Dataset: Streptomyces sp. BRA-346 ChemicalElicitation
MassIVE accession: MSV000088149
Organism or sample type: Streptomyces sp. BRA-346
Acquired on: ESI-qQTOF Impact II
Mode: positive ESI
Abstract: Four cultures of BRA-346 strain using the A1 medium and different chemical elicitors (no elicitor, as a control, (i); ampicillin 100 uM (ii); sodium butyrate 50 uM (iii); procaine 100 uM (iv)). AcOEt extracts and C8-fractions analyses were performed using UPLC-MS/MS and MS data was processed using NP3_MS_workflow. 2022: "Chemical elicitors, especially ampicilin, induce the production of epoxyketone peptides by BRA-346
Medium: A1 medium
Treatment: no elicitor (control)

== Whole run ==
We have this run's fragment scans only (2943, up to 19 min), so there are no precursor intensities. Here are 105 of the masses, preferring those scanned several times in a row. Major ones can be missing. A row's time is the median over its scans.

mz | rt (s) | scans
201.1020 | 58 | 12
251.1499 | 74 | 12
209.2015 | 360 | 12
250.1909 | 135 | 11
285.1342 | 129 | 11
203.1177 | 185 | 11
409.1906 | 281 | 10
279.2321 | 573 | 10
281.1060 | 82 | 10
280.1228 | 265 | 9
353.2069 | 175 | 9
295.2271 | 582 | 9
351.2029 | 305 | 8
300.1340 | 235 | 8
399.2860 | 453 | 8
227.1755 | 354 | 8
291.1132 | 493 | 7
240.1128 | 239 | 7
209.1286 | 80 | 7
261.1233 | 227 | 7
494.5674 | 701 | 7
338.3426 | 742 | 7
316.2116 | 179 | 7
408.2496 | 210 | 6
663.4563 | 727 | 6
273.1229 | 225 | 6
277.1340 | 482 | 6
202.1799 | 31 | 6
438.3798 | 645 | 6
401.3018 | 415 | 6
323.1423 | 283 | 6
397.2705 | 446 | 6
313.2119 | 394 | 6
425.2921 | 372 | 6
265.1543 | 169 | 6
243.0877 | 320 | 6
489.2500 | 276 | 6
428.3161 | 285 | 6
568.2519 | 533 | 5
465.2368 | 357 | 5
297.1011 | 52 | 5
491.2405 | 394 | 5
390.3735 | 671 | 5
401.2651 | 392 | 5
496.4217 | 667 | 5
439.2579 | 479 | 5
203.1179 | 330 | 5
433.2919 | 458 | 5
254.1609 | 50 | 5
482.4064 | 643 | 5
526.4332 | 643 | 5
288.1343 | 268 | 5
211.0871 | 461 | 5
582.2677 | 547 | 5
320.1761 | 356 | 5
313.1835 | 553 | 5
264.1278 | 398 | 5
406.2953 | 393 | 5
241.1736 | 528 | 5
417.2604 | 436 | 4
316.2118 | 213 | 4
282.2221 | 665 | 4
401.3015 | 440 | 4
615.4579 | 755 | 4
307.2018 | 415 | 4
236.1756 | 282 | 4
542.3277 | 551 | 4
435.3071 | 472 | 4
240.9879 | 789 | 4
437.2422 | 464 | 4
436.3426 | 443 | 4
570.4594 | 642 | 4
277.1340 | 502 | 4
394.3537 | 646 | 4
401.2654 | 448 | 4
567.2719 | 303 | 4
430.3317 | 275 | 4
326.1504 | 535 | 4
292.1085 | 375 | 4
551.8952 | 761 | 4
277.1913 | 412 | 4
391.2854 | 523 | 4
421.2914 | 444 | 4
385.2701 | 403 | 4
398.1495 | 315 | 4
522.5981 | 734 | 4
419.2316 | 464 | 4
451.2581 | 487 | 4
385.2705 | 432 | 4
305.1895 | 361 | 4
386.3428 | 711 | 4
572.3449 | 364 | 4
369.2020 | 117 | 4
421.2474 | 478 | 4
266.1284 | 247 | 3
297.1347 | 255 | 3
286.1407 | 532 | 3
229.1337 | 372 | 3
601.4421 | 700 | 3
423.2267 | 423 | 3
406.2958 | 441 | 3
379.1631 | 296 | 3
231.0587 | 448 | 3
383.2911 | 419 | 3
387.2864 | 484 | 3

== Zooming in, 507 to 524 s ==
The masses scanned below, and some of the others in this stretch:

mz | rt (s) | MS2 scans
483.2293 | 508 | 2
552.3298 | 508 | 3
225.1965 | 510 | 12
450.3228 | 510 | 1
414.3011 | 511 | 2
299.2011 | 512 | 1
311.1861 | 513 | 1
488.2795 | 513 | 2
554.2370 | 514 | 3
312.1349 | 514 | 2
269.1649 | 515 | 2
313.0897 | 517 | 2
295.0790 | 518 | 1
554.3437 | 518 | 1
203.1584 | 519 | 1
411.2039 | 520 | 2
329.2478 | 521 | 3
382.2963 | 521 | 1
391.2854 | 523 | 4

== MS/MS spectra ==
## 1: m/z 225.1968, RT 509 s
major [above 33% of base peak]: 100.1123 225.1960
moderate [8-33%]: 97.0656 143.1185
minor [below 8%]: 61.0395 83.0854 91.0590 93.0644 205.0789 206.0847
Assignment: Dicyclohexylurea, O=C(NC1CCCCC1)NC1CCCCC1 or a close isomer (C13H24N2O, [M+H]+). Confidence 0.92. Class: Organic carbonic acids and derivatives.
Chance of each structure for C13H24N2O [M+H]+: Dicyclohexylurea, O=C(NC1CCCCC1)NC1CCCCC1: 46%; none of these: 54%
Peak formulas, by exact mass: 83.0854 = C6H11+; 97.0656 = C6H9O+; 100.1123 = C6H14N+; 143.1185 = C7H15N2O+; 225.1960 = C13H25N2O+ (precursor)

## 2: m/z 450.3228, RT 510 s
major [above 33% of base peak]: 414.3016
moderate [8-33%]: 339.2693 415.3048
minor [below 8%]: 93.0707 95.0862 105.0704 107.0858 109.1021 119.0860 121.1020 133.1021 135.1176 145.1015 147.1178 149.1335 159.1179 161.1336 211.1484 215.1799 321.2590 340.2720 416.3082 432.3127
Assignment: Glycoursodeoxycholic acid, CC(CCC(=O)NCC(=O)O)C1CCC2C3C(O)CC4CC(O)CCC4(C)C3CCC12C or a close isomer (C26H43NO5, [M+H]+). Confidence 0.97. Class: Steroids and steroid derivatives.
Peak formulas, by exact mass: 107.0858 = C8H11+; 133.1021 = C10H13+; 339.2693 = C24H35O+; 414.3016 = C26H40NO3+; 432.3127 = C26H42NO4+

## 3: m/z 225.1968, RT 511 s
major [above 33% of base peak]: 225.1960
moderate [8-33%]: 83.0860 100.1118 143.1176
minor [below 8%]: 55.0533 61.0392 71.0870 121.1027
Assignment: C13H24N2O, seen as [M+H]+. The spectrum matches Dicyclohexylurea, O=C(NC1CCCCC1)NC1CCCCC1 (MSI level 2). Belongs to Organic acids and derivatives > Organic carbonic acids and derivatives.
Peak formulas, by exact mass: 83.0860 = C6H11+ from *C1CCCCC1; 100.1118 = C6H14N+ from *NC1CCCCC1; 143.1176 = C7H15N2O+ from *NC(=O)NC1CCCCC1; 225.1960 = C13H25N2O+ (precursor)

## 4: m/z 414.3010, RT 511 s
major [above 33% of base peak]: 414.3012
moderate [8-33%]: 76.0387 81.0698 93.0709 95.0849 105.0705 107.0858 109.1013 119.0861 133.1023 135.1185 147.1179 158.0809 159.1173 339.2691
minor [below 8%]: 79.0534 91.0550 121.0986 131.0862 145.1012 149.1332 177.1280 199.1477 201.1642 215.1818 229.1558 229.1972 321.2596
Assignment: Elutes with scan 2, and together they fit one molecule, C26H43NO5, as [M+H]+ there and [M+H-2H2O]+ here. So this ion is probably C26H40NO3+.
Peak formulas, by exact mass: 76.0387 = C2H6NO2+; 81.0698 = C6H9+; 91.0550 = C7H7+; 93.0709 = C7H9+; 105.0705 = C8H9+; 107.0858 = C8H11+; 109.1013 = C8H13+; 119.0861 = C9H11+; 131.0862 = C10H11+; 133.1023 = C10H13+; 145.1012 = C11H13+; 147.1179 = C11H15+; 149.1332 = C11H17+; 159.1173 = C12H15+; 177.1280 = C12H17O+; 201.1642 = C15H21+; 229.1972 = C17H25+; 321.2596 = C24H33+; 339.2691 = C24H35O+; 414.3012 = C26H40NO3+ (precursor)

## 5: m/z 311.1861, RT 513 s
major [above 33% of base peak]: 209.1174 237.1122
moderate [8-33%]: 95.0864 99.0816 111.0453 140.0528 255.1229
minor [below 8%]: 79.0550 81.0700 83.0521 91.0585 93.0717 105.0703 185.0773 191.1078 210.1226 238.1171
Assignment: C17H27O5+; most likely C17H26O5 as [M+H]+. No structure assigned. Confidence 0.79.
Peak formulas, by exact mass: 79.0550 = C6H7+; 81.0700 = C6H9+; 95.0864 = C7H11+; 99.0816 = C6H11O+; 105.0703 = C8H9+; 111.0453 = C6H7O2+; 191.1078 = C12H15O2+; 209.1174 = C12H17O3+; 237.1122 = C13H17O4+; 255.1229 = C13H19O5+

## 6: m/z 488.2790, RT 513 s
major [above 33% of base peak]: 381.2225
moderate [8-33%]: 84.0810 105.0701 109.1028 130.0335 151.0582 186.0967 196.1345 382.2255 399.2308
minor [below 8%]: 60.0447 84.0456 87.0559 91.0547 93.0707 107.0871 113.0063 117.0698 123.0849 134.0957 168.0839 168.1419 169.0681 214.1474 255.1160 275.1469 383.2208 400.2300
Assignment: Appears at about the same time as scan 2, and the two masses fit one molecule, C26H43NO5, as [M+H]+ there and [M+K]+ here. [M+K]+ of C26H43NO5; probably Glycoursodeoxycholic acid, CC(CCC(=O)NCC(=O)O)C1CCC2C3C(O)CC4CC(O)CCC4(C)C3CCC12C or a near isomer. Another ion of the same compound would help confirm this. Confidence 0.77.
Peak formulas, by exact mass: 60.0447 = C2H6NO+; 84.0456 = C4H6NO+; 84.0810 = C5H10N+; 93.0707 = C7H9+; 105.0701 = C8H9+; 196.1345 = C11H18NO2+; 255.1160 = C15H20KO+; 381.2225 = C23H34KO2+; 383.2208 = C19H36KO5+; 399.2308 = C23H36KO3+

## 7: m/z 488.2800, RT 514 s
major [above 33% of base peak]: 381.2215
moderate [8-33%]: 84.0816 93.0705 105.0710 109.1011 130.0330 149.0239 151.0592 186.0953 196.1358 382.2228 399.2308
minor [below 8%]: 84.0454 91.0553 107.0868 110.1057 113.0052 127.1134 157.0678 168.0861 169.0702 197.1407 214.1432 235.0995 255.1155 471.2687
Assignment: Elutes with scan 2, and the two masses fit one molecule, C26H43NO5, as [M+H]+ there and [M+K]+ here. Going by this scan only: Fragments with one fitting formula: 109.1011 C8H13+, 105.0710 C8H9+, 93.0705 C7H9+, 84.0816 C5H10N+, 84.0454 C4H6NO+. No formula scored well. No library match.

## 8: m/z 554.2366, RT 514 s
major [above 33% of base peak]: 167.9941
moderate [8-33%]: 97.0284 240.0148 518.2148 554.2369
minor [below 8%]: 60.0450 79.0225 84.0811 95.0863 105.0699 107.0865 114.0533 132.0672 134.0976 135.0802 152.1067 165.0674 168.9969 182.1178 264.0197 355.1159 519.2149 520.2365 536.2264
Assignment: Losses from the precursor: 2 H2O to 518.2148. Fragments with one fitting formula: 95.0863 C7H11+, 84.0811 C5H10N+. No formula scored well. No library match.

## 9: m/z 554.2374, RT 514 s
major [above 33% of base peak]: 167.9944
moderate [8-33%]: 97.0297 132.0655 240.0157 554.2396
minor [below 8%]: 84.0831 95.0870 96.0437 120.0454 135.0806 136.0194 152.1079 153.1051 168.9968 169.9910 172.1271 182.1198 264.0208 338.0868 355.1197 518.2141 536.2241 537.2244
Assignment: Fragments with one fitting formula: 152.1079 C9H14NO+, 132.0655 C5H10NO3+, 97.0297 C5H5O2+. No formula scored well. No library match.

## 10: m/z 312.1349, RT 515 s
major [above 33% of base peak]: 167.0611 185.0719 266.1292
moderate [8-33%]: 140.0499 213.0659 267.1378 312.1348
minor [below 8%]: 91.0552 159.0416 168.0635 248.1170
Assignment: Tentatively CC(C)C(NC(=O)c1cc2c(cn1)[nH]c1ccccc12)C(=O)O (C17H17N3O3, [M+H]+). Confidence 0.57.
Chance of each structure for C17H17N3O3 [M+H]+: CC(C)C(NC(=O)c1cc2c(cn1)[nH]c1ccccc12)C(=O)O: 57%; CC(C)C(NC(=O)c1nccc2c1[nH]c1ccccc12)C(=O)O (in silico): 5%; none of these: 38%
Peak formulas, by exact mass: 140.0499 = C10H6N+; 167.0611 = C11H7N2+; 185.0719 = C11H9N2O+; 213.0659 = C12H9N2O2+; 266.1292 = C16H16N3O+; 267.1378 = C16H17N3O+•; 312.1348 = C17H18N3O3+ (precursor)

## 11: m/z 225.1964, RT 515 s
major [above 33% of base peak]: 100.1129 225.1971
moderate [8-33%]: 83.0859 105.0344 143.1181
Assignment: Dicyclohexylurea, O=C(NC1CCCCC1)NC1CCCCC1 or a close isomer (C13H24N2O, [M+H]+). Confidence 0.96. Class: Organic carbonic acids and derivatives.
Chance of each structure for C13H24N2O [M+H]+: Dicyclohexylurea, O=C(NC1CCCCC1)NC1CCCCC1: 49%; none of these: 51%
Peak formulas, by exact mass: 83.0859 = C6H11+; 100.1129 = C6H14N+; 105.0344 = C7H5O+; 143.1181 = C7H15N2O+; 225.1971 = C13H25N2O+ (precursor)

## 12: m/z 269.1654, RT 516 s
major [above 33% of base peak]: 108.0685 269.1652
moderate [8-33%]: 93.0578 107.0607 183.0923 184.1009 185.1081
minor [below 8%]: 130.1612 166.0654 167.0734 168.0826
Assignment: C17H21N2O+; most likely C17H20N2O as [M+H]+. No structure assigned. Confidence 0.99. Class: Benzene and substituted derivatives.
Peak formulas, by exact mass: 93.0578 = C6H7N+•; 107.0607 = C6H7N2+; 108.0685 = C6H8N2+•; 166.0654 = C12H8N+; 167.0734 = C12H9N+•; 183.0923 = C12H11N2+; 184.1009 = C12H12N2+•; 185.1081 = C12H13N2+; 269.1652 = C17H21N2O+ (precursor)

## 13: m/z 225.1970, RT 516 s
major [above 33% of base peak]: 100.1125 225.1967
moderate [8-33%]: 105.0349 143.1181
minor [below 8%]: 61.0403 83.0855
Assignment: Dicyclohexylurea, O=C(NC1CCCCC1)NC1CCCCC1; C13H24N2O, [M+H]+. No standard was run. Confidence 0.97.
Chance of each structure for C13H24N2O [M+H]+: Dicyclohexylurea, O=C(NC1CCCCC1)NC1CCCCC1: 97%; none of these: 3%
Peak formulas, by exact mass: 83.0855 = C6H11+ from *C1CCCCC1; 100.1125 = C6H14N+ from *NC1CCCCC1; 105.0349 = C7H5O+; 143.1181 = C7H15N2O+ from *NC(=O)NC1CCCCC1; 225.1967 = C13H25N2O+ (precursor)

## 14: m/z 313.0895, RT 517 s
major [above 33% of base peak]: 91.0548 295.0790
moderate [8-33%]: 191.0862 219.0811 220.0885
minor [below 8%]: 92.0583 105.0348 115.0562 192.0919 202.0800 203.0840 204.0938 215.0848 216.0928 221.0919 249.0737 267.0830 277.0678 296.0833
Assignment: C18H17O3S+; most likely C18H16O3S as [M+H]+. No structure assigned. Confidence 0.87.
Peak formulas, by exact mass: 91.0548 = C7H7+; 105.0348 = C7H5O+; 191.0862 = C15H11+; 219.0811 = C16H11O+; 220.0885 = C16H12O+•; 277.0678 = C18H13OS+; 295.0790 = C18H15O2S+

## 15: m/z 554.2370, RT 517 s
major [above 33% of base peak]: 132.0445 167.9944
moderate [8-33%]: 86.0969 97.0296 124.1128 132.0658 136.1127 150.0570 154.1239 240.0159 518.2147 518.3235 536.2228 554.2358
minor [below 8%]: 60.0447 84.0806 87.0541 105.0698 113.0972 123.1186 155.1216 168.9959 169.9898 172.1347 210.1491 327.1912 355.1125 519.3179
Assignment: Fragments with one fitting formula: 172.1347 C9H18NO2+, 154.1239 C9H16NO+, 136.1127 C9H14N+, 132.0658 C5H10NO3+, 124.1128 C8H14N+, 97.0296 C5H5O2+, 86.0969 C5H12N+, 84.0806 C5H10N+, 60.0447 C2H6NO+. No formula scored well. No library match.

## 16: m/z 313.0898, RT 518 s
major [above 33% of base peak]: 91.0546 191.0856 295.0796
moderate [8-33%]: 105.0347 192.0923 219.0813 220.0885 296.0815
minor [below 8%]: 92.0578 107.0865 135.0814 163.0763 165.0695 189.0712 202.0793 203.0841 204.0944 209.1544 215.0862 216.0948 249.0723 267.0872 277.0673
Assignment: C18H17O3S+; most likely C18H16O3S as [M+H]+. No structure assigned. Confidence 0.87.
Peak formulas, by exact mass: 91.0546 = C7H7+; 105.0347 = C7H5O+; 191.0856 = C15H11+; 215.0862 = C17H11+; 219.0813 = C16H11O+; 220.0885 = C16H12O+•; 295.0796 = C18H15O2S+

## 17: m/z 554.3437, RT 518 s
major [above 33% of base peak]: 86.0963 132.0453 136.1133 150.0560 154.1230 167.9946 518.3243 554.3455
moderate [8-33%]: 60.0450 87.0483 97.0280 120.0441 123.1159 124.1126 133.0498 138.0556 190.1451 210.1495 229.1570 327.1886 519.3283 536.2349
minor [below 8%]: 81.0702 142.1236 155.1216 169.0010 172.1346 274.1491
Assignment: Losses from the precursor: 2 H2O to 518.3243. Fragments with one fitting formula: 172.1346 C9H18NO2+, 142.1236 C8H16NO+, 136.1133 C9H14N+, 124.1126 C8H14N+, 86.0963 C5H12N+, 81.0702 C6H9+, 60.0450 C2H6NO+. No formula scored well. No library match.

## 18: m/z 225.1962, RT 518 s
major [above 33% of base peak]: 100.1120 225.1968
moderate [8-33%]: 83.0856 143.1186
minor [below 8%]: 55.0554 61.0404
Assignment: Dicyclohexylurea, O=C(NC1CCCCC1)NC1CCCCC1; C13H24N2O, [M+H]+. No standard was run. Confidence 0.99. Class: Organic carbonic acids and derivatives.
Chance of each structure for C13H24N2O [M+H]+: Dicyclohexylurea, O=C(NC1CCCCC1)NC1CCCCC1: 99%; none of these: 1%
Peak formulas, by exact mass: 55.0554 = C4H7+; 83.0856 = C6H11+ from *C1CCCCC1; 100.1120 = C6H14N+ from *NC1CCCCC1; 143.1186 = C7H15N2O+ from *NC(=O)NC1CCCCC1; 225.1968 = C13H25N2O+ (precursor)

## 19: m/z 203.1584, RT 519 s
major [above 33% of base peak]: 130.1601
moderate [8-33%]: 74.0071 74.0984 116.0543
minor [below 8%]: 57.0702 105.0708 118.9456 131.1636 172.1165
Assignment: Tentatively 1,1-dibutyl-3-methylthiourea, CCCCN(CCCC)C(=S)NC (C10H22N2S, [M+H]+). Confidence 0.57. Class: Thioureas.
Chance of each structure for C10H22N2S [M+H]+: 1,1-dibutyl-3-methylthiourea, CCCCN(CCCC)C(=S)NC: 57%; none of these: 43%
Peak formulas, by exact mass: 74.0071 = C2H4NS+; 116.0543 = C5H10NS+; 130.1601 = C8H20N+; 172.1165 = C9H18NS+

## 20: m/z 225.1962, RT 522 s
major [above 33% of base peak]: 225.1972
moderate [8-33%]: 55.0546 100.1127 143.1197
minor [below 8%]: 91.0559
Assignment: Tentatively Dicyclohexylurea, O=C(NC1CCCCC1)NC1CCCCC1 (C13H24N2O, [M+H]+). Confidence 0.68. Class: Organic carbonic acids and derivatives.
Chance of each structure for C13H24N2O [M+H]+: Dicyclohexylurea, O=C(NC1CCCCC1)NC1CCCCC1: 68%; 1-(2-cyclobutylethyl)-3-cyclohexylurea, O=C(NCCC1CCC1)NC1CCCCC1: 6%; 1-cyclohexyl-3-(3-cyclopropylpropyl)urea, O=C(NCCCC1CC1)NC1CCCCC1: 4%; none of these: 22%
Peak formulas, by exact mass: 55.0546 = C4H7+; 100.1127 = C6H14N+; 225.1972 = C13H25N2O+ (precursor)

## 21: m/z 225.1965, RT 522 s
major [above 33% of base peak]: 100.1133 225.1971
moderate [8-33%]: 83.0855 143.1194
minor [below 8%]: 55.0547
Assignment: Dicyclohexylurea, O=C(NC1CCCCC1)NC1CCCCC1 or a close isomer (C13H24N2O, [M+H]+). Confidence 0.96. Class: Organic carbonic acids and derivatives.
Chance of each structure for C13H24N2O [M+H]+: Dicyclohexylurea, O=C(NC1CCCCC1)NC1CCCCC1: 49%; none of these: 51%
Peak formulas, by exact mass: 55.0547 = C4H7+; 83.0855 = C6H11+; 100.1133 = C6H14N+; 143.1194 = C7H15N2O+; 225.1971 = C13H25N2O+ (precursor)

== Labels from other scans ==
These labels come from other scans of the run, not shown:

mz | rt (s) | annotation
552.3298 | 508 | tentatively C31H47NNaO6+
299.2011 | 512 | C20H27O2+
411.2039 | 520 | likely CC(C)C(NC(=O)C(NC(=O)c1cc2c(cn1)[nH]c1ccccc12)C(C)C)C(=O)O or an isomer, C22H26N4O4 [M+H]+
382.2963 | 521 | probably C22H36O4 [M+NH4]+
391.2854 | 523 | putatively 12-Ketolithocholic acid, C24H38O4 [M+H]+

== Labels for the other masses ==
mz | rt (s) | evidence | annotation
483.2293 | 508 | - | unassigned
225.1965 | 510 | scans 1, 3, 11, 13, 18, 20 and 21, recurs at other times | Dicyclohexylurea or an isomer, C13H24N2O [M+H]+, usually a lab contaminant (perhaps background, or a peak's tail)
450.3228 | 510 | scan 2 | Glycoursodeoxycholic acid or an isomer, C26H43NO5 [M+H]+
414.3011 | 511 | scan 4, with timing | probably [M+H-2H2O]+ of the molecule that gives 450.3228 (Glycoursodeoxycholic acid or an isomer)
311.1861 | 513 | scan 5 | probably C17H26O5 [M+H]+
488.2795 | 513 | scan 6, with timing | probably [M+K]+ of the molecule that gives 450.3228 (Glycoursodeoxycholic acid or an isomer)
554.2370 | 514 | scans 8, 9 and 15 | unassigned
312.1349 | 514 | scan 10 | tentatively CC(C)C(NC(=O)c1cc2c(cn1)[nH]c1ccccc12)C(=O)O, C17H17N3O3 [M+H]+
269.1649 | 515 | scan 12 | probably C17H20N2O [M+H]+
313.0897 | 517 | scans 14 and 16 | probably C18H16O3S [M+H]+
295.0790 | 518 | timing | probably [M+H-H2O]+ of the molecule that gives 313.0897 (C18H16O3S)
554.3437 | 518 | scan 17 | unassigned
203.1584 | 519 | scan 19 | tentatively 1,1-dibutyl-3-methylthiourea, C10H22N2S [M+H]+
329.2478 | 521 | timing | probably [M+H-2H2O]+ of the molecule that gives 382.2963 (C22H36O4)

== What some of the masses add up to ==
- At 510 s, 3 masses probably come from one molecule, Glycoursodeoxycholic acid or an isomer (C26H43NO5): 450.3228 [M+H]+, 488.2795 [M+K]+ and 414.3011 [M+H-2H2O]+.
- At 517 s, 2 masses probably come from one molecule, C18H16O3S: 313.0897 [M+H]+ and 295.0790 [M+H-H2O]+.
- At 521 s, 2 masses probably come from one molecule, C22H36O4: 382.2963 [M+NH4]+ and 329.2478 [M+H-2H2O]+.